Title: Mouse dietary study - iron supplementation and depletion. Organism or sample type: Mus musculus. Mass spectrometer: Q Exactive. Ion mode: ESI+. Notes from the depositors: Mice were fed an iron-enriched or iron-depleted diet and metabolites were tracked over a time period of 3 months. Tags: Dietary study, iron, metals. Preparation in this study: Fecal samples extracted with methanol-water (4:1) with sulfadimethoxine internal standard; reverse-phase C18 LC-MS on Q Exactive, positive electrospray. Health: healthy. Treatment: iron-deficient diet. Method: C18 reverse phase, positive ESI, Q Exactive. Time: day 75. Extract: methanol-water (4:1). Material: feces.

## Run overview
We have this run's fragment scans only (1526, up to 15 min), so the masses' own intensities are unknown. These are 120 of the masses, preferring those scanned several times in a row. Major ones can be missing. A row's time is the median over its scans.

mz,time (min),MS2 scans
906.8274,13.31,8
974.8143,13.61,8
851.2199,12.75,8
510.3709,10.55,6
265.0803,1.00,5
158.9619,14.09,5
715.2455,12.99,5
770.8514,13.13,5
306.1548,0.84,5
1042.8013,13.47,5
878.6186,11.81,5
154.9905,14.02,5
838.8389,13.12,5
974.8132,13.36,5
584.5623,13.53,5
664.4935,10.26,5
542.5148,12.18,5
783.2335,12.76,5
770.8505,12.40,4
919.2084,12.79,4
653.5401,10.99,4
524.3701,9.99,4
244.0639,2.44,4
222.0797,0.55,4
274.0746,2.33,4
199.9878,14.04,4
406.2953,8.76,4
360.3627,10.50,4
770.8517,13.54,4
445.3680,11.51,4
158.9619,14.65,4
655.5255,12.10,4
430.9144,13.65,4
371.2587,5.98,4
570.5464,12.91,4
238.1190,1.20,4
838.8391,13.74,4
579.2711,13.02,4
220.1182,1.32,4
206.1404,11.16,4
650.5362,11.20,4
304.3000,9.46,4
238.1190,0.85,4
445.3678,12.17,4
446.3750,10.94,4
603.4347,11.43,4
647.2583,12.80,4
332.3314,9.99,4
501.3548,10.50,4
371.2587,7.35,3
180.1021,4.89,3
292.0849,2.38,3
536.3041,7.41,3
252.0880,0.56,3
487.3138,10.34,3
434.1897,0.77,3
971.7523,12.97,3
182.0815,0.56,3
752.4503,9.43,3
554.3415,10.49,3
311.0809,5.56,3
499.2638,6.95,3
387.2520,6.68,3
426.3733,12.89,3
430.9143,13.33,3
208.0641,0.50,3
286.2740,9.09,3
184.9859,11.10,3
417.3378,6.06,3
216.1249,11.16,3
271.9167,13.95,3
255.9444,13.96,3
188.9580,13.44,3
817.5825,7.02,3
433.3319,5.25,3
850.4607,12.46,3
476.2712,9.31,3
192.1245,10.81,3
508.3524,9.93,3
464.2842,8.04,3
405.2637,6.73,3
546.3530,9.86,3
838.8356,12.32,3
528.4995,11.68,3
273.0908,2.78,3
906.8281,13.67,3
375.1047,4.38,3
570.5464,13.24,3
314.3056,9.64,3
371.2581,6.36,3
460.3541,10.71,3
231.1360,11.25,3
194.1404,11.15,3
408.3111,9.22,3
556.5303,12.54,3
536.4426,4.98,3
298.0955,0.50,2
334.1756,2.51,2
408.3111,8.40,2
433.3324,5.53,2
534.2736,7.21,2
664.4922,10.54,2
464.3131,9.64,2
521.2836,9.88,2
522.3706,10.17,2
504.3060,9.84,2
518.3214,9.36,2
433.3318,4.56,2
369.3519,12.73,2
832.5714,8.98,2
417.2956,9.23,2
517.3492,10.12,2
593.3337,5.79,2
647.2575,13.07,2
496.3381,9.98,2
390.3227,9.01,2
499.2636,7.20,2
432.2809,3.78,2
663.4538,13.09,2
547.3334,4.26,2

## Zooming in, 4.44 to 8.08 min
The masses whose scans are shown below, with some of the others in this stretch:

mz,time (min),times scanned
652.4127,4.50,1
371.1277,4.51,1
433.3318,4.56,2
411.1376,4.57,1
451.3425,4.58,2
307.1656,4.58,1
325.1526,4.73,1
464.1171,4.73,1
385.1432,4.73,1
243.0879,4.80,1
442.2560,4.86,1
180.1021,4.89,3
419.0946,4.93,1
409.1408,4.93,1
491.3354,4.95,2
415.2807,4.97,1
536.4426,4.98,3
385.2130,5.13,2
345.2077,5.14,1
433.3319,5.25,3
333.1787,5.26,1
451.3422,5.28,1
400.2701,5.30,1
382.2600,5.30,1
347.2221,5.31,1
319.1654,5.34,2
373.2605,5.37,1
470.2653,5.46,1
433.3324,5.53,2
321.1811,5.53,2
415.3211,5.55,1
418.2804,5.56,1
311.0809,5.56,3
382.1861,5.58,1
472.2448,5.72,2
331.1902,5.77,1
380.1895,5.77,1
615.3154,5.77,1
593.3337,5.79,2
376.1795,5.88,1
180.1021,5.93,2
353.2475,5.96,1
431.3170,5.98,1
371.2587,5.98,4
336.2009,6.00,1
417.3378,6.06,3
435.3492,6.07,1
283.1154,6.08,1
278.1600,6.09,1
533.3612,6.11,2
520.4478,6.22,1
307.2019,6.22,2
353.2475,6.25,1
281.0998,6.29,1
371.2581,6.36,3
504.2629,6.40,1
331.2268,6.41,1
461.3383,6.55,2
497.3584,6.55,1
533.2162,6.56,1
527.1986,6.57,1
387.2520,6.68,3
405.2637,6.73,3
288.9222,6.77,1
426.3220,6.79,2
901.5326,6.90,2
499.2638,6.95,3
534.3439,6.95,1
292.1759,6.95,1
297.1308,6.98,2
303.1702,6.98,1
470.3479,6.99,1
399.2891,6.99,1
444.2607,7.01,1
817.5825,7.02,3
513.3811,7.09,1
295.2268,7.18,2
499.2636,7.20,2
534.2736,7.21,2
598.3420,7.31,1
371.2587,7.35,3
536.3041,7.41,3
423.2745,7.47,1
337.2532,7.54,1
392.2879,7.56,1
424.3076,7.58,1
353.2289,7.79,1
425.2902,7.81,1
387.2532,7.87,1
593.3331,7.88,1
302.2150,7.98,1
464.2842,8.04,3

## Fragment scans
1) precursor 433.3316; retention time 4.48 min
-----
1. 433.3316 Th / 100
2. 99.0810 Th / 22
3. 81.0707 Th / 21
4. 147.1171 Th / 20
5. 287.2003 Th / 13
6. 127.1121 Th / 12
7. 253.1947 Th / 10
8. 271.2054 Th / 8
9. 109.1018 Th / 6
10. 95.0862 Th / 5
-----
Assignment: Precursor ion composition C27H45O4+; no structure assigned.
Peak formulas, by exact mass:
  m/z 81.0707 C6H9+
  m/z 95.0862 C7H11+
  m/z 99.0810 C6H11O+
  m/z 109.1018 C8H13+
  m/z 127.1121 C8H15O+
  m/z 147.1171 C11H15+
  m/z 271.2054 C19H27O+
  m/z 287.2003 C19H27O2+
  m/z 433.3316 C27H45O4+ precursor

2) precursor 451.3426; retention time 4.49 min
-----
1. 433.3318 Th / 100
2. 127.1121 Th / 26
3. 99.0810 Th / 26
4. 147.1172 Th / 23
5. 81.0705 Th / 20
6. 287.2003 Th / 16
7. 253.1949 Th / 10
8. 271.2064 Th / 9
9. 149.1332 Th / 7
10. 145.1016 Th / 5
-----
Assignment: Composition C27H47O5+; not identified further. Class: Steroids and steroid derivatives.
Peak formulas, by exact mass:
  m/z 81.0705 C6H9+
  m/z 99.0810 C6H11O+
  m/z 127.1121 C8H15O+
  m/z 145.1016 C11H13+
  m/z 147.1172 C11H15+
  m/z 149.1332 C11H17+
  m/z 433.3318 C27H45O4+ (H2O lost)

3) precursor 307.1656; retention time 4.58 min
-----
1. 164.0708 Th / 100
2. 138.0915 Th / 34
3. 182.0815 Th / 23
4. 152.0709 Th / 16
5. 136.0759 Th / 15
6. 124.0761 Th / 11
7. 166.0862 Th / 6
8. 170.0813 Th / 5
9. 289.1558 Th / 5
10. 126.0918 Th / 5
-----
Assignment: Composition C16H23N2O4+; not identified further.
Peak formulas, by exact mass:
  m/z 124.0761 C7H10NO+
  m/z 126.0918 C7H12NO+
  m/z 136.0759 C8H10NO+
  m/z 138.0915 C8H12NO+
  m/z 152.0709 C8H10NO2+
  m/z 164.0708 C9H10NO2+
  m/z 166.0862 C9H12NO2+
  m/z 170.0813 C8H12NO3+
  m/z 182.0815 C9H12NO3+
  m/z 289.1558 C16H21N2O3+ (H2O lost)

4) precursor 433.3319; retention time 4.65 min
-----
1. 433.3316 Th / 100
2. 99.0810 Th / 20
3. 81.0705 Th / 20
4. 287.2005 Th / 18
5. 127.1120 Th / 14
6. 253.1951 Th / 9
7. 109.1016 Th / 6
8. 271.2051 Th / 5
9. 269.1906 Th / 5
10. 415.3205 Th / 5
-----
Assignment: Composition C27H45O4+; not identified further. Class: Steroids and steroid derivatives.
Peak formulas, by exact mass:
  m/z 81.0705 C6H9+
  m/z 99.0810 C6H11O+
  m/z 109.1016 C8H13+
  m/z 127.1120 C8H15O+
  m/z 287.2005 C19H27O2+
  m/z 415.3205 C27H43O3+ (H2O lost)
  m/z 433.3316 C27H45O4+ precursor

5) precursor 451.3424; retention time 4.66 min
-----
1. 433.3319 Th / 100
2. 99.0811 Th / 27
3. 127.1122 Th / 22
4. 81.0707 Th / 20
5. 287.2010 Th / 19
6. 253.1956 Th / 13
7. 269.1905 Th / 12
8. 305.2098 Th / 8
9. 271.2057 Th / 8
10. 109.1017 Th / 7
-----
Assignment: Ion C27H47O5+, likely [M+H]+ of C27H46O5; structure open. Class: Steroids and steroid derivatives.
Peak formulas, by exact mass:
  m/z 81.0707 C6H9+
  m/z 99.0811 C6H11O+
  m/z 109.1017 C8H13+
  m/z 127.1122 C8H15O+
  m/z 433.3319 C27H45O4+ (H2O lost)

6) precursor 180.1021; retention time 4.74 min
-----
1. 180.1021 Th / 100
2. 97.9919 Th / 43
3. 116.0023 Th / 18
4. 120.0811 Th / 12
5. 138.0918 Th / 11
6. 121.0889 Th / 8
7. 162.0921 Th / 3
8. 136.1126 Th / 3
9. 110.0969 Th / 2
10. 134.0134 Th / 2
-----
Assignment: Ion formula probably C10H14NO2+.

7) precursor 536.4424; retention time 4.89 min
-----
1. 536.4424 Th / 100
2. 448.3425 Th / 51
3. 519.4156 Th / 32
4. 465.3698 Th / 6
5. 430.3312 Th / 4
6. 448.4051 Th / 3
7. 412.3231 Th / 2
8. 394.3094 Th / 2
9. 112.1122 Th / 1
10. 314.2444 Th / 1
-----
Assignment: Composition C31H58N3O4+; not identified further. Class: Steroids and steroid derivatives.
Peak formulas, by exact mass:
  m/z 448.3425 C27H46NO4+ (C4H12N2 lost)
  m/z 465.3698 C27H49N2O4+ (C4H9N lost)
  m/z 519.4156 C31H55N2O4+ (NH3 lost)
  m/z 536.4424 C31H58N3O4+ precursor

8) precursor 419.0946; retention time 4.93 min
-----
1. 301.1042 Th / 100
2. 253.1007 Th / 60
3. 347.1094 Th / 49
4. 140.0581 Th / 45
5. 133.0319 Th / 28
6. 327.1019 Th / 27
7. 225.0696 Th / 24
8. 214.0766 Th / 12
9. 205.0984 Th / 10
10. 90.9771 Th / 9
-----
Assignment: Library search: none. Formula: undetermined.

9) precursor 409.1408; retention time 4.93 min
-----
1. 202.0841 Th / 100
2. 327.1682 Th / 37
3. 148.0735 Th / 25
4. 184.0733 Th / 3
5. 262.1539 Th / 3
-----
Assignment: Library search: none. Tentative formulas, best first: C17H26N2NaO6S+, score 0.28.

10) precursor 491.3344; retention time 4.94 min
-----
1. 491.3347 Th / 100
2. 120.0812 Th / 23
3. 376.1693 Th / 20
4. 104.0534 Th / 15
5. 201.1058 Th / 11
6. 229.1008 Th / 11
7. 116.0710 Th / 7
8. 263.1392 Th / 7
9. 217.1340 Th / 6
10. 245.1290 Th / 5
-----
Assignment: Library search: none. Formula: undetermined. Fragments with one fitting formula: 120.0812 C8H10N+, 116.0710 C5H10NO2+.

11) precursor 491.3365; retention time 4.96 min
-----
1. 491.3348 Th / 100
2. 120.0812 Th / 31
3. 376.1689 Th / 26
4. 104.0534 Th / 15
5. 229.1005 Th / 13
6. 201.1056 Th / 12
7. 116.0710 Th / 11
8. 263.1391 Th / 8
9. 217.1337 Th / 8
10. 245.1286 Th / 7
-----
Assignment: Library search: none. Formula: undetermined. Fragments with one fitting formula: 120.0812 C8H10N+, 116.0710 C5H10NO2+.

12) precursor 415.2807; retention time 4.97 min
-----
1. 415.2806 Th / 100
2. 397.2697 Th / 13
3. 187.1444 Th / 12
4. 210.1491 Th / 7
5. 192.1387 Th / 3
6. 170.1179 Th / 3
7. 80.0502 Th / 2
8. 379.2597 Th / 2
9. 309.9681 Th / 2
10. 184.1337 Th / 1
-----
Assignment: Ion formula probably C21H39N2O6+.
Peak formulas, by exact mass:
  m/z 80.0502 C5H6N+
  m/z 170.1179 C9H16NO2+
  m/z 184.1337 C10H18NO2+
  m/z 187.1444 C9H19N2O2+
  m/z 192.1387 C12H18NO+
  m/z 210.1491 C12H20NO2+
  m/z 379.2597 C21H35N2O4+ (2 H2O lost)
  m/z 397.2697 C21H37N2O5+ (H2O lost)
  m/z 415.2806 C21H39N2O6+ precursor
Structure candidates for C21H38N2O6 [M+H]+, most likely first:
  CC(C)CCCCC(=O)NC(C(=O)NC(CC(C)C)C(=O)C1(CO)CO1)C(C)O 14%
  none of these 86%

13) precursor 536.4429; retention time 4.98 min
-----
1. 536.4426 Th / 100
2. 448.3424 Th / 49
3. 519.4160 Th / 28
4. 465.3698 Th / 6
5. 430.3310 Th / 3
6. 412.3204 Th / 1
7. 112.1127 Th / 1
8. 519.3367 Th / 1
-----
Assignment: Ion C31H58N3O4+, likely [M+H]+ of C31H57N3O4; structure open.
Peak formulas, by exact mass:
  m/z 448.3424 C27H46NO4+ (C4H12N2 lost)
  m/z 465.3698 C27H49N2O4+ (C4H9N lost)
  m/z 519.4160 C31H55N2O4+ (NH3 lost)
  m/z 536.4426 C31H58N3O4+ precursor
Structure candidates for C31H57N3O4 [M+H]+, most likely first:
  CC(CCC(=O)NCCCNCCCCN)C1CCC2C3C(O)C(O)C4CC(O)CCC4(C)C3CCC12C (in silico) 13%
  Spermidine-CA, CC(CCC(=O)NCCCNCCCCN)C1CCC2C3C(O)CC4CC(O)CCC4(C)C3CC(O)C12C (in silico) 3%
  none of these 84%

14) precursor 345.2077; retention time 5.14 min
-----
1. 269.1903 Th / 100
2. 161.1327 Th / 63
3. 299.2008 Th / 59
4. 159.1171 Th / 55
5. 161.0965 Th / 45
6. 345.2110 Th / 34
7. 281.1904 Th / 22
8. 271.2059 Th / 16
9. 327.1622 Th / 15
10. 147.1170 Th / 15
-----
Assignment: Composition C21H29O4+; not identified further. Class: Steroids and steroid derivatives.
Peak formulas, by exact mass:
  m/z 147.1170 C11H15+
  m/z 159.1171 C12H15+
  m/z 161.0965 C11H13O+
  m/z 161.1327 C12H17+
  m/z 269.1903 C19H25O+ (C2H4O3 lost)
  m/z 271.2059 C19H27O+ (C2H2O3 lost)
  m/z 281.1904 C20H25O+ (CH2O2 + H2O lost)
  m/z 299.2008 C20H27O2+ (CH2O2 lost)
  m/z 345.2110 C21H29O4+ precursor

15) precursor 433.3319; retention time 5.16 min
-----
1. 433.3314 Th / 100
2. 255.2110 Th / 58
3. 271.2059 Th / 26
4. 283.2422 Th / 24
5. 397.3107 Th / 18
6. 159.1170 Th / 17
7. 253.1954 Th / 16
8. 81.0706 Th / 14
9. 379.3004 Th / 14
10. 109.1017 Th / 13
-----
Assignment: Composition C27H45O4+; not identified further.
Peak formulas, by exact mass:
  m/z 81.0706 C6H9+
  m/z 109.1017 C8H13+
  m/z 159.1170 C12H15+
  m/z 255.2110 C19H27+
  m/z 271.2059 C19H27O+
  m/z 283.2422 C21H31+
  m/z 379.3004 C27H39O+ (3 H2O lost)
  m/z 397.3107 C27H41O2+ (2 H2O lost)
  m/z 433.3314 C27H45O4+ precursor

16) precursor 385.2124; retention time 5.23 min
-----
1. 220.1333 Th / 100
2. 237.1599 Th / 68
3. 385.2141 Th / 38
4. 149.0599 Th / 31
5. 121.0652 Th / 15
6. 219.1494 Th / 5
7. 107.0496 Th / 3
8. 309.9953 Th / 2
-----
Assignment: Composition C22H29N2O4+; not identified further.
Peak formulas, by exact mass:
  m/z 121.0652 C8H9O+
  m/z 149.0599 C9H9O2+
  m/z 219.1494 C13H19N2O+
  m/z 220.1333 C13H18NO2+
  m/z 237.1599 C13H21N2O2+
  m/z 385.2141 C22H29N2O4+ precursor

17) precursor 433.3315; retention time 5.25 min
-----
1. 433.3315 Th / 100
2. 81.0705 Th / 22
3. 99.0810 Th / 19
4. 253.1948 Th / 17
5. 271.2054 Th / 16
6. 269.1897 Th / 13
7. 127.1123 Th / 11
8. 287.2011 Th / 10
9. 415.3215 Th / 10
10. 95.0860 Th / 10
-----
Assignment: Composition C27H45O4+; not identified further. Class: Steroids and steroid derivatives.
Peak formulas, by exact mass:
  m/z 81.0705 C6H9+
  m/z 95.0860 C7H11+
  m/z 99.0810 C6H11O+
  m/z 127.1123 C8H15O+
  m/z 271.2054 C19H27O+
  m/z 287.2011 C19H27O2+
  m/z 415.3215 C27H43O3+ (H2O lost)
  m/z 433.3315 C27H45O4+ precursor

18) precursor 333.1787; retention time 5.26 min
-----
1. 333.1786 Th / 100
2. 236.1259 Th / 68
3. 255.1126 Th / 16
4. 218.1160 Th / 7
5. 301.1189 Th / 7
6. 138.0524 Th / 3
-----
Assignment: Ion C16H26N2NaO4+, likely [M+Na]+ of C16H26N2O4; structure open.
Peak formulas, by exact mass:
  m/z 218.1160 C11H17NNaO2+
  m/z 236.1259 C11H19NNaO3+ (C5H7NO lost)
  m/z 333.1786 C16H26N2NaO4+ precursor

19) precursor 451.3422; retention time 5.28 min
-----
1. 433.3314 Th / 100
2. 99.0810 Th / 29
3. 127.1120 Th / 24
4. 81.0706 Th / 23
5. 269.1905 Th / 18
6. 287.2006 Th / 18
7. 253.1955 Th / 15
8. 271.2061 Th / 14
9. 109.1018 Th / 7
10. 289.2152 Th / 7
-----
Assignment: Composition C27H47O5+; not identified further. Class: Steroids and steroid derivatives.
Peak formulas, by exact mass:
  m/z 81.0706 C6H9+
  m/z 99.0810 C6H11O+
  m/z 109.1018 C8H13+
  m/z 127.1120 C8H15O+
  m/z 433.3314 C27H45O4+ (H2O lost)

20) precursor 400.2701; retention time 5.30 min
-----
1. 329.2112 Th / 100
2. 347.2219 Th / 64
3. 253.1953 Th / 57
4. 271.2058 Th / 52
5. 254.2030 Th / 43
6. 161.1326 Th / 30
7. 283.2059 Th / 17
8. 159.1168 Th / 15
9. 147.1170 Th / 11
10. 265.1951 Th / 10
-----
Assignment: Tentatively CC12CCC(O)CC1CCC1C2C(O)CC2(C)C1CCC2(O)C(O)C(=O)O or a related isomer (C21H34O6, [M+NH4]+). Class: Steroids and steroid derivatives.
Peak formulas, by exact mass:
  m/z 147.1170 C11H15+
  m/z 159.1168 C12H15+
  m/z 161.1326 C12H17+
  m/z 253.1953 C19H25+
  m/z 254.2030 C19H26+•
  m/z 265.1951 C20H25+
  m/z 271.2058 C19H27O+
  m/z 283.2059 C20H27O+
  m/z 329.2112 C21H29O3+
  m/z 347.2219 C21H31O4+ (2 H2O + NH3 lost)
Structure candidates for C21H34O6 [M+NH4]+, most likely first:
  CC12CCC(O)CC1CCC1C2C(O)CC2(C)C1CCC2(O)C(O)C(=O)O 37%
  none of these 63%

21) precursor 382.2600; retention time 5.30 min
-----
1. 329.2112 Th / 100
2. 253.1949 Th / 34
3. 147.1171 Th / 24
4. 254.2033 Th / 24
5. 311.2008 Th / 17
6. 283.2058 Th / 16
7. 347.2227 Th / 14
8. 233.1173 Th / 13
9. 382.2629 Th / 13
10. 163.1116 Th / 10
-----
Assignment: Ion C21H36NO5+, likely [M+NH4]+ of C21H32O5; structure open. Class: Steroids and steroid derivatives.
Peak formulas, by exact mass:
  m/z 147.1171 C11H15+
  m/z 163.1116 C11H15O+
  m/z 253.1949 C19H25+
  m/z 254.2033 C19H26+•
  m/z 283.2058 C20H27O+
  m/z 311.2008 C21H27O2+
  m/z 329.2112 C21H29O3+ (2 H2O + NH3 lost)
  m/z 347.2227 C21H31O4+ (H2O + NH3 lost)
  m/z 382.2629 C21H36NO5+ precursor

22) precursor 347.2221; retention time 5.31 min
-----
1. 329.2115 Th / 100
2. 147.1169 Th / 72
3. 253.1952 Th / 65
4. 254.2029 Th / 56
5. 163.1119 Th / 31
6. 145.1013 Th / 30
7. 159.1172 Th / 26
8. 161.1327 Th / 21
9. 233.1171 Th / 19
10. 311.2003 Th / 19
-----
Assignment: Elutes with scan 20, and together they fit one molecule, C21H34O6, as [M+NH4]+ there and [M+H-2H2O]+ here. So this ion is probably C21H31O4+.
Peak formulas, by exact mass:
  m/z 145.1013 C11H13+
  m/z 147.1169 C11H15+
  m/z 159.1172 C12H15+
  m/z 161.1327 C12H17+
  m/z 163.1119 C11H15O+
  m/z 233.1171 C14H17O3+
  m/z 253.1952 C19H25+ (C2H6O4 lost)
  m/z 254.2029 C19H26+•
  m/z 311.2003 C21H27O2+ (2 H2O lost)
  m/z 329.2115 C21H29O3+ (H2O lost)

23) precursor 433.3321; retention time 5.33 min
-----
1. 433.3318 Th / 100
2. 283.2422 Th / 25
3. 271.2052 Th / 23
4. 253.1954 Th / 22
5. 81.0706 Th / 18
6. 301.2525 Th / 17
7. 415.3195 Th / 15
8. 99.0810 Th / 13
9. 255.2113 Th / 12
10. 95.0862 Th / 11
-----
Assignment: Composition C27H45O4+; not identified further.
Peak formulas, by exact mass:
  m/z 81.0706 C6H9+
  m/z 95.0862 C7H11+
  m/z 99.0810 C6H11O+
  m/z 255.2113 C19H27+
  m/z 283.2422 C21H31+
  m/z 301.2525 C21H33O+
  m/z 433.3318 C27H45O4+ precursor

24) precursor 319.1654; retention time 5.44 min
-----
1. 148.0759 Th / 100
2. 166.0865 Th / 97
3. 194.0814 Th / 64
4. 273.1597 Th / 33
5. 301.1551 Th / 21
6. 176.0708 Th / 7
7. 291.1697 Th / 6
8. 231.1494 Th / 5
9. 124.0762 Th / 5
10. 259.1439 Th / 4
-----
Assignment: Ion C17H23N2O4+, likely [M+H]+ of C17H22N2O4; structure open.
Peak formulas, by exact mass:
  m/z 124.0762 C7H10NO+
  m/z 148.0759 C9H10NO+
  m/z 166.0865 C9H12NO2+
  m/z 176.0708 C10H10NO2+
  m/z 194.0814 C10H12NO3+
  m/z 231.1494 C14H19N2O+ (C3H4O3 lost)
  m/z 259.1439 C15H19N2O2+ (C2H4O2 lost)
  m/z 273.1597 C16H21N2O2+ (CH2O2 lost)
  m/z 301.1551 C17H21N2O3+ (H2O lost)

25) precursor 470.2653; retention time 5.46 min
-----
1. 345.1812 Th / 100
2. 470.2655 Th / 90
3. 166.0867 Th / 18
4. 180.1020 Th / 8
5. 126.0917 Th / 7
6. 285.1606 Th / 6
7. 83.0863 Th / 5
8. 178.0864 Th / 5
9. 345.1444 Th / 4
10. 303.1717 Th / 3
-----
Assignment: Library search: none. Tentative formulas, best first: C26H36N3O5+, score 0.44. Fragments with one fitting formula: 126.0917 C7H12NO+, 83.0863 C6H11+.

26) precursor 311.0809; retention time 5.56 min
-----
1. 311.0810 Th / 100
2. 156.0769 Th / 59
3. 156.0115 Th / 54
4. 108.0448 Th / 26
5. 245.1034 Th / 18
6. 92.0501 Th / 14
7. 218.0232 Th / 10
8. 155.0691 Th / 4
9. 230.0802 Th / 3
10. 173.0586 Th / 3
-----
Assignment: Sulfadimethoxine, C12H14N4O4S, [M+H]+, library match (level 2). SMILES COc1cc(NS(=O)(=O)c2ccc(N)cc2)nc(OC)n1. Compound class: Benzenoids > Benzene and substituted derivatives.
Peak formulas, by exact mass:
  m/z 92.0501 C6H6N+ (piece *c1ccc(N)cc1)
  m/z 108.0448 C6H6NO+
  m/z 156.0115 C6H6NO2S+ (piece *S(=O)(=O)c1ccc(N)cc1)
  m/z 156.0769 C6H10N3O2+ (piece *Nc1cc(OC)nc(OC)n1)
  m/z 218.0232 C6H8N3O4S+ (piece *S(=O)(=O)Nc1cc(OC)nc(OC)n1)
  m/z 245.1034 C12H13N4O2+ (H2O2S lost)
  m/z 311.0810 C12H15N4O4S+ precursor

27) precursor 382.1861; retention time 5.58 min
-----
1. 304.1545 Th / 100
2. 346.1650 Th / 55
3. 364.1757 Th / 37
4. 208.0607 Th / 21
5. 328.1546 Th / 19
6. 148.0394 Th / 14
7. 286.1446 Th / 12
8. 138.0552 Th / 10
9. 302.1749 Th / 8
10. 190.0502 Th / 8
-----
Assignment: Ion C19H28NO7+, likely [M+H]+ of C19H27NO7; structure open.
Peak formulas, by exact mass:
  m/z 138.0552 C7H8NO2+
  m/z 148.0394 C8H6NO2+
  m/z 190.0502 C10H8NO3+
  m/z 208.0607 C10H10NO4+
  m/z 286.1446 C17H20NO3+
  m/z 302.1749 C18H24NO3+ (CH4O4 lost)
  m/z 304.1545 C17H22NO4+ (C2H6O3 lost)
  m/z 328.1546 C19H22NO4+ (3 H2O lost)
  m/z 346.1650 C19H24NO5+ (2 H2O lost)
  m/z 364.1757 C19H26NO6+ (H2O lost)
Structure candidates for C19H27NO7 [M+H]+, most likely first:
  O=C(O)CCCCCCCC(O)C(CC(=O)O)Nc1ccc(C(=O)O)cc1 (in silico) 11%
  none of these 89%

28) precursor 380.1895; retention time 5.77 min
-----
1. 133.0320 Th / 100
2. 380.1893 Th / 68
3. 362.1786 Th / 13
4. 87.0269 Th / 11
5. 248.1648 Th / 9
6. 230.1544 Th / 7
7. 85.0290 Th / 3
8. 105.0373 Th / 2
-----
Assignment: Ion C20H30NO4S+, likely [M+H]+ of C20H29NO4S; structure open.
Peak formulas, by exact mass:
  m/z 87.0269 C4H7S+
  m/z 133.0320 C5H9O2S+
  m/z 230.1544 C15H20NO+
  m/z 248.1648 C15H22NO2+
  m/z 362.1786 C20H28NO3S+ (H2O lost)
  m/z 380.1893 C20H30NO4S+ precursor
Structure candidates for C20H29NO4S [M+H]+, most likely first:
  C=C1CCC2C(CNC(CCSC)C(=O)O)C(=O)OC2C2C(=C)CCC12 43%
  none of these 57%

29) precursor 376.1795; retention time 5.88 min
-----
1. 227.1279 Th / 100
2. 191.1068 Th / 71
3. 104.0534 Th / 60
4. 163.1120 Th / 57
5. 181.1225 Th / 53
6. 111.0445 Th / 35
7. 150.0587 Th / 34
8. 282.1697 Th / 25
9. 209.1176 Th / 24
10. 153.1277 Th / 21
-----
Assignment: Ion C17H30NO6S+, likely [M+H]+ of C17H29NO6S; structure open. Class: Carboxylic acids and derivatives.
Peak formulas, by exact mass:
  m/z 104.0534 C4H10NS+
  m/z 111.0445 C6H7O2+
  m/z 150.0587 C5H12NO2S+
  m/z 153.1277 C10H17O+
  m/z 163.1120 C11H15O+
  m/z 181.1225 C11H17O2+
  m/z 191.1068 C12H15O2+
  m/z 209.1176 C12H17O3+
  m/z 227.1279 C12H19O4+
  m/z 282.1697 C15H24NO4+ (C2H6O2S lost)
Structure candidates for C17H29NO6S [M+H]+, most likely first:
  CSCCC(NC(=O)CCC(=O)CCCCCCCC(=O)O)C(=O)O (in silico) 11%
  CSCCC(NC(=O)CCCCCCCC(=O)CCC(=O)O)C(=O)O (in silico) 7%
  none of these 82%

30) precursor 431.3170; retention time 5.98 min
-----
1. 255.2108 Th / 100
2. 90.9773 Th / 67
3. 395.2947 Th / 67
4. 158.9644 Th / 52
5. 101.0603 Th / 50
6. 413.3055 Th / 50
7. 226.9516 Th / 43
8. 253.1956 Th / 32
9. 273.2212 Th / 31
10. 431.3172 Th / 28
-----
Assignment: Composition C27H43O4+; not identified further. This scan alone may not settle the call.
Peak formulas, by exact mass:
  m/z 101.0603 C5H9O2+
  m/z 253.1956 C19H25+
  m/z 255.2108 C19H27+
  m/z 273.2212 C19H29O+
  m/z 395.2947 C27H39O2+ (2 H2O lost)
  m/z 413.3055 C27H41O3+ (H2O lost)
  m/z 431.3172 C27H43O4+ precursor

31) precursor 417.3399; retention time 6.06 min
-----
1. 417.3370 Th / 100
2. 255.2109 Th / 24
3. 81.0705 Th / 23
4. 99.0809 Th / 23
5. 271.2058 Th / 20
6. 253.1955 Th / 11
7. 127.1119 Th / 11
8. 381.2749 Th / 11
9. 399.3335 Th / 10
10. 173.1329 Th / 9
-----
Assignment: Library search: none. Formula: undetermined. Fragments with one fitting formula: 173.1329 C13H17+, 127.1119 C8H15O+, 99.0809 C6H11O+, 81.0705 C6H9+.

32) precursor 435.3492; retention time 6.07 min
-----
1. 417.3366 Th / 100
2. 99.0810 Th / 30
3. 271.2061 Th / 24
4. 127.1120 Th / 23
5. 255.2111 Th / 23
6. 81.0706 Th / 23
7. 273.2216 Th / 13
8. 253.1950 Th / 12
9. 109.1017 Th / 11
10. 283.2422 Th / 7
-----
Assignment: Ion C27H47O4+, likely [M+H]+ of C27H46O4; structure open. Class: Steroids and steroid derivatives.
Peak formulas, by exact mass:
  m/z 81.0706 C6H9+
  m/z 99.0810 C6H11O+
  m/z 109.1017 C8H13+
  m/z 127.1120 C8H15O+
  m/z 273.2216 C19H29O+
  m/z 417.3366 C27H45O3+ (H2O lost)

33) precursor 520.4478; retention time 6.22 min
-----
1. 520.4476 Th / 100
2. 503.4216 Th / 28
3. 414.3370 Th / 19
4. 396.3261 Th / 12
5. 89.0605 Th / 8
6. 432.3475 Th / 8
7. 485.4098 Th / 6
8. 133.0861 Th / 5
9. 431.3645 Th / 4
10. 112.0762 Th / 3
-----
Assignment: Ion C31H58N3O3+, likely [M+H]+ of C31H57N3O3; structure open. Class: Steroids and steroid derivatives.
Peak formulas, by exact mass:
  m/z 112.0762 C6H10NO+
  m/z 431.3645 C27H47N2O2+ (C4H11NO lost)
  m/z 432.3475 C27H46NO3+ (C4H12N2 lost)
  m/z 485.4098 C31H53N2O2+ (H2O + NH3 lost)
  m/z 503.4216 C31H55N2O3+ (NH3 lost)
  m/z 520.4476 C31H58N3O3+ precursor
Structure candidates for C31H57N3O3 [M+H]+, most likely first:
  CC(CCC(=O)NCCCCNCCCN)C1CCC2C3CCC4CC(O)CCC4(C)C3CC(O)C12C (in silico) 5%
  CC(CCC(=O)NCCCNCCCCN)C1CCC2C3CC(O)C4CC(O)CCC4(C)C3CCC12C (in silico) 4%
  CC(CCC(=O)NCCCNCCCCN)C1CCC2C3C(O)CC4CCCCC4(C)C3CC(O)C12C (in silico) 3%
  none of these 88%

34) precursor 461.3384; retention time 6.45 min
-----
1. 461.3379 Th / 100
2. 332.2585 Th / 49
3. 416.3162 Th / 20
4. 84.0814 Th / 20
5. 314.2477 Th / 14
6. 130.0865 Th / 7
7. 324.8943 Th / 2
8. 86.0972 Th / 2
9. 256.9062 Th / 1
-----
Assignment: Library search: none. Tentative formulas, best first: C27H45N2O4+, score 0.76. If right, neutral C27H44N2O4, [M+H]+. If C27H45N2O4+: fragments: 416.3162 C26H42NO3+, 332.2585 C21H34NO2+, 314.2477 C21H32NO+, 130.0865 C6H12NO2+, 84.0814 C5H10N+.

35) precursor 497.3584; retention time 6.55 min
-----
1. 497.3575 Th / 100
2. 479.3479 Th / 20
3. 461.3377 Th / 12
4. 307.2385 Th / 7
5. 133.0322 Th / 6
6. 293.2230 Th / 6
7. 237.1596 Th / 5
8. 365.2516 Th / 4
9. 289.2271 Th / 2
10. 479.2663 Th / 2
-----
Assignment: Ion formula probably C27H49N2O6+.
Peak formulas, by exact mass:
  m/z 237.1596 C13H21N2O2+
  m/z 289.2271 C18H29N2O+
  m/z 293.2230 C17H29N2O2+
  m/z 307.2385 C18H31N2O2+
  m/z 461.3377 C27H45N2O4+ (2 H2O lost)
  m/z 479.3479 C27H47N2O5+ (H2O lost)
  m/z 497.3575 C27H49N2O6+ precursor

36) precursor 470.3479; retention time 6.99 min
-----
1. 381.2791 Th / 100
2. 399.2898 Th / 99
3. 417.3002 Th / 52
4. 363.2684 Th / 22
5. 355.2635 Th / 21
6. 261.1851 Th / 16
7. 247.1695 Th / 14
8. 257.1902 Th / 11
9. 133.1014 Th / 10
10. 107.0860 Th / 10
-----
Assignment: Ion C26H48NO6+, likely [M+NH4]+ of C26H44O6; structure open. Class: Steroids and steroid derivatives.
Peak formulas, by exact mass:
  m/z 107.0860 C8H11+
  m/z 133.1014 C10H13+
  m/z 247.1695 C16H23O2+
  m/z 257.1902 C18H25O+
  m/z 355.2635 C24H35O2+
  m/z 381.2791 C26H37O2+
  m/z 399.2898 C26H39O3+
  m/z 417.3002 C26H41O4+ (2 H2O + NH3 lost)
Structure candidates for C26H44O6 [M+NH4]+, most likely first:
  CCC1C(O)C2C(CC(O)C3(C)C2CC(O)C3C(C)CCC(=O)O)C2(C)CCC(O)CC12 10%
  CCC1C(O)C2C(CC(O)C3(C)C(CCC(CO)C(=O)O)CCC23)C2(C)CCC(O)CC12 3%
  CCC1C(O)C2C(CC(O)C3(C)C(C(C)CC(O)C(=O)O)CCC23)C2(C)CCC(O)CC12 3%
  CC(O)C1C(O)C2C(CC(O)C3(C)C(C(C)CCC(=O)O)CCC23)C2(C)CCC(O)CC12 (in silico) 3%
  none of these 81%

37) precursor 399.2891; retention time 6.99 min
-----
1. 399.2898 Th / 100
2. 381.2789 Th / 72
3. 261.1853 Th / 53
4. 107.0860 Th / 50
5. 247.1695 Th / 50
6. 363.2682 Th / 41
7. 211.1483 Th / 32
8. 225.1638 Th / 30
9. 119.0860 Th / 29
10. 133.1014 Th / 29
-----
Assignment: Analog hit: 3-Dehydrocholic acid | CC(CCC(=O)O)C1CCC2C3C(O)CC4CC(=O)CCC4(C)C3CC(O)C12C | [M+H-2H2O]+ | delta +28.0313 | +C2H4. That gives C26H39O3+. The formula is firmer than the structure.
Peak formulas, by exact mass:
  m/z 107.0860 C8H11+
  m/z 119.0860 C9H11+
  m/z 133.1014 C10H13+
  m/z 211.1483 C16H19+
  m/z 225.1638 C17H21+
  m/z 247.1695 C16H23O2+
  m/z 261.1853 C17H25O2+
  m/z 363.2682 C26H35O+ (2 H2O lost)
  m/z 381.2789 C26H37O2+ (H2O lost)
  m/z 399.2898 C26H39O3+ precursor

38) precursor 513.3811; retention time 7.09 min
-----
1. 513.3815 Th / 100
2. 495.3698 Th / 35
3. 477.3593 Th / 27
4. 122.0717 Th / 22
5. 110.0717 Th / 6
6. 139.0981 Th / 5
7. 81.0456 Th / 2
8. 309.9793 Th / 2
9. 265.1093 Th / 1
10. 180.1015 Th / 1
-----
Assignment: Ion C30H49N4O3+, likely [M+H]+ of C30H48N4O3; structure open. Class: Steroids and steroid derivatives.
Peak formulas, by exact mass:
  m/z 81.0456 C4H5N2+
  m/z 110.0717 C5H8N3+
  m/z 122.0717 C6H8N3+
  m/z 139.0981 C6H11N4+
  m/z 265.1093 C15H13N4O+
  m/z 477.3593 C30H45N4O+ (2 H2O lost)
  m/z 495.3698 C30H47N4O2+ (H2O lost)
  m/z 513.3815 C30H49N4O3+ precursor

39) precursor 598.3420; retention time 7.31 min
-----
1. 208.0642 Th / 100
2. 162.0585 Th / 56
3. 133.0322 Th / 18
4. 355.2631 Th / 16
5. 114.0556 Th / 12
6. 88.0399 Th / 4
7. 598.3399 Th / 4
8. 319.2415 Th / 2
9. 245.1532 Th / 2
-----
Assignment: Ion C31H52NO8S+, likely [M+H]+ of C31H51NO8S; structure open. Class: Steroids and steroid derivatives.
Peak formulas, by exact mass:
  m/z 88.0399 C3H6NO2+
  m/z 114.0556 C5H8NO2+
  m/z 133.0322 C5H9O2S+
  m/z 162.0585 C6H12NO2S+
  m/z 208.0642 C7H14NO4S+
  m/z 355.2631 C24H35O2+
  m/z 598.3399 C31H52NO8S+ precursor
Structure candidates for C31H51NO8S [M+H]+, most likely first:
  CSCCC(NCC(=O)OC1CCC2(C)C(C1)CC(O)C1C2CC(O)C2(C)C(C(C)CCC(=O)O)CCC12)C(=O)O (in silico) 17%
  none of these 83%

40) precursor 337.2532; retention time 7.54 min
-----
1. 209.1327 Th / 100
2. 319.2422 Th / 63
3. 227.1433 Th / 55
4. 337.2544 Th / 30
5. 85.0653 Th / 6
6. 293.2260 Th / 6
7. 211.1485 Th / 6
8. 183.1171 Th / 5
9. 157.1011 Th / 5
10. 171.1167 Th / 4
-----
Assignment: Ion formula probably C24H33O+.
Peak formulas, by exact mass:
  m/z 85.0653 C5H9O+
  m/z 157.1011 C12H13+
  m/z 171.1167 C13H15+
  m/z 183.1171 C14H15+
  m/z 209.1327 C16H17+
  m/z 211.1485 C16H19+
  m/z 227.1433 C16H19O+
  m/z 319.2422 C24H31+ (H2O lost)
  m/z 337.2544 C24H33O+ precursor

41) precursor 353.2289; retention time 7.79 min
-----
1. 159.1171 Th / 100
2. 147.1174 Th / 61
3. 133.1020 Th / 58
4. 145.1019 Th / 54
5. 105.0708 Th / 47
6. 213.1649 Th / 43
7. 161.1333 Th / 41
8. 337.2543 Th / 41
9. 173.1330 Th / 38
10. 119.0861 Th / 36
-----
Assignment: Ion formula probably C18H34NaO5+.
Peak formulas, by exact mass:
  m/z 105.0708 C8H9+
  m/z 119.0861 C9H11+
  m/z 133.1020 C10H13+
  m/z 145.1019 C11H13+
  m/z 147.1174 C11H15+
  m/z 159.1171 C12H15+
  m/z 161.1333 C12H17+
  m/z 173.1330 C13H17+
  m/z 213.1649 C16H21+

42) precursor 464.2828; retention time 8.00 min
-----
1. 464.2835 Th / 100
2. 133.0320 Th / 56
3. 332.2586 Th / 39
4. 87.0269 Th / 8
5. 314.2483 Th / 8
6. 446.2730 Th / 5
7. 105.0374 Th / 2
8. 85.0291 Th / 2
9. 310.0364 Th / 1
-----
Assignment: Ion formula probably C26H42NO4S+.
Peak formulas, by exact mass:
  m/z 87.0269 C4H7S+
  m/z 105.0374 C4H9OS+
  m/z 133.0320 C5H9O2S+
  m/z 314.2483 C21H32NO+
  m/z 332.2586 C21H34NO2+
  m/z 446.2730 C26H40NO3S+ (H2O lost)
  m/z 464.2835 C26H42NO4S+ precursor

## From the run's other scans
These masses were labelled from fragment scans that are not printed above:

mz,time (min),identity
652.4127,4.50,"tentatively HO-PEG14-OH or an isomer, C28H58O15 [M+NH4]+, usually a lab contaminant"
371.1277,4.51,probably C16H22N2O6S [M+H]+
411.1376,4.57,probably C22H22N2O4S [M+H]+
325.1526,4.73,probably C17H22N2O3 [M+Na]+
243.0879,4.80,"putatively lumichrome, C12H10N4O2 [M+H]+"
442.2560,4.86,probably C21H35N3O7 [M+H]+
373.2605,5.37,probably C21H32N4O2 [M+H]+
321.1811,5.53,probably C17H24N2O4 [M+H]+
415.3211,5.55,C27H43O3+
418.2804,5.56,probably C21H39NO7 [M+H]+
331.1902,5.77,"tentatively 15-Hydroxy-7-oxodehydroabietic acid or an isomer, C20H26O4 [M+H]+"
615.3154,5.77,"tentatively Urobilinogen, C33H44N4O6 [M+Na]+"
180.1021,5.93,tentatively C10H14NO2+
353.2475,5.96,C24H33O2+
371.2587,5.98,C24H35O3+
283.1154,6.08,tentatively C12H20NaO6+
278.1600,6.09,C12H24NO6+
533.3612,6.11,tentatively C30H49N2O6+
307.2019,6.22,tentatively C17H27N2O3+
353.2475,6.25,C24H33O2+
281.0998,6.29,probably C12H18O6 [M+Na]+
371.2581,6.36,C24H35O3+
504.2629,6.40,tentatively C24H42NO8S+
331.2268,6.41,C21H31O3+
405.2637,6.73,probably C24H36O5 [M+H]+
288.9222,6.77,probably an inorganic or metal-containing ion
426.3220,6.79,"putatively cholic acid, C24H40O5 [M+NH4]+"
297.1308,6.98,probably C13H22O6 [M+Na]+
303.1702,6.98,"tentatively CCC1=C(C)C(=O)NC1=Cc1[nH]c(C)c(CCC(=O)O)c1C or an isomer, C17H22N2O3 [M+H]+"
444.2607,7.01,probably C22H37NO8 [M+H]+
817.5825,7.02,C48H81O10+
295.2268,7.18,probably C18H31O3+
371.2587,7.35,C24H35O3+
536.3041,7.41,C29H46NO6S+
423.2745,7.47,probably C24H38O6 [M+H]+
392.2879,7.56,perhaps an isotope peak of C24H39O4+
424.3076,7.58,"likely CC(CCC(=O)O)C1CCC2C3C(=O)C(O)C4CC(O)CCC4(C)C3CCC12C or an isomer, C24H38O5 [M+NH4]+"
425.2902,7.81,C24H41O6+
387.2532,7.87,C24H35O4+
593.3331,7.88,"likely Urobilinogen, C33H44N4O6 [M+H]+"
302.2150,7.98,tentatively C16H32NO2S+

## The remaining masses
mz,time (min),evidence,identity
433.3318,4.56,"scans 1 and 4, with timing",probably [M+H-H2O]+ of the molecule that gives 451.3425 (C27H46O5)
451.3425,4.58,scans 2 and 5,probably C27H46O5 [M+H]+
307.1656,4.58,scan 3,C16H23N2O4+
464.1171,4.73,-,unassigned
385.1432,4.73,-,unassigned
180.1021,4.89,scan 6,tentatively C10H14NO2+
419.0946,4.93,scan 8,unassigned
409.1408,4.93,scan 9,unassigned
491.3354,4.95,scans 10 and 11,unassigned
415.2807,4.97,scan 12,tentatively C21H39N2O6+
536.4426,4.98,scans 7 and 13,probably C31H57N3O4 [M+H]+
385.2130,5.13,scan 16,C22H29N2O4+
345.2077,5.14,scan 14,C21H29O4+
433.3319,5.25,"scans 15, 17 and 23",C27H45O4+
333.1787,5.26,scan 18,probably C16H26N2O4 [M+Na]+
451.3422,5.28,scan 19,C27H47O5+
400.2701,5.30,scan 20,"tentatively CC12CCC(O)CC1CCC1C2C(O)CC2(C)C1CCC2(O)C(O)C(=O)O or an isomer, C21H34O6 [M+NH4]+"
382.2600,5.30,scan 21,probably C21H32O5 [M+NH4]+
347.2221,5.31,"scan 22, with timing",probably [M+H-2H2O]+ of the molecule that gives 400.2701 (C21H34O6)
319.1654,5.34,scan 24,probably C17H22N2O4 [M+H]+
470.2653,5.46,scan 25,unassigned
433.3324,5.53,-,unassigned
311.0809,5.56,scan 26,"putatively Sulfadimethoxine, C12H14N4O4S [M+H]+, often an added standard"
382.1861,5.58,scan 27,probably C19H27NO7 [M+H]+
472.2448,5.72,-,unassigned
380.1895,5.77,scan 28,probably C20H29NO4S [M+H]+
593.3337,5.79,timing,probably [M+H]+ of the molecule that gives 615.3154 (tentatively Urobilinogen)
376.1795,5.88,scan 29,probably C17H29NO6S [M+H]+
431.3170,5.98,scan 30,probably C27H43O4+
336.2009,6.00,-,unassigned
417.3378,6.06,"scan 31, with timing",probably [M+H-H2O]+ of the molecule that gives 435.3492 (C27H46O4)
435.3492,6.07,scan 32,probably C27H46O4 [M+H]+
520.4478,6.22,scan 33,probably C31H57N3O3 [M+H]+
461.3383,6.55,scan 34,unassigned
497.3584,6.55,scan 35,tentatively C27H49N2O6+
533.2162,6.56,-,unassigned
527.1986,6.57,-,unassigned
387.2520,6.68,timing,probably [M+H-H2O]+ of the molecule that gives 405.2637 (C24H36O5)
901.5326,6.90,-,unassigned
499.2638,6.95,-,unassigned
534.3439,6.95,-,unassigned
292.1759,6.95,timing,probably [M+NH4]+ of the molecule that gives 297.1308 (C13H22O6)
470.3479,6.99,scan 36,probably C26H44O6 [M+NH4]+
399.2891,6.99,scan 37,C26H39O3+
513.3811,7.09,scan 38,probably C30H48N4O3 [M+H]+
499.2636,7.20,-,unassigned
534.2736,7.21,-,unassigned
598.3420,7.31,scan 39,probably C31H51NO8S [M+H]+
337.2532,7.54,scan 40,tentatively C24H33O+
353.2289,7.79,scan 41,tentatively C18H34NaO5+
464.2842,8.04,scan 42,tentatively C26H42NO4S+

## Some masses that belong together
- At 4.58 min, 2 masses probably come from one molecule, C27H46O5: 451.3425 [M+H]+ and 433.3318 [M+H-H2O]+.
- At 5.30 min, 2 masses probably come from one molecule, tentatively CC12CCC(O)CC1CCC1C2C(O)CC2(C)C1CCC2(O)C(O)C(=O)O or an isomer (C21H34O6): 400.2701 [M+NH4]+ and 347.2221 [M+H-2H2O]+.
- At 5.77 min, 2 masses probably come from one molecule, tentatively Urobilinogen (C33H44N4O6): 615.3154 [M+Na]+ and 593.3337 [M+H]+.
- At 6.07 min, 2 masses probably come from one molecule, C27H46O4: 435.3492 [M+H]+ and 417.3378 [M+H-H2O]+.
- At 6.73 min, 2 masses probably come from one molecule, C24H36O5: 405.2637 [M+H]+ and 387.2520 [M+H-H2O]+.
- At 6.98 min, 2 masses probably come from one molecule, C13H22O6: 297.1308 [M+Na]+ and 292.1759 [M+NH4]+.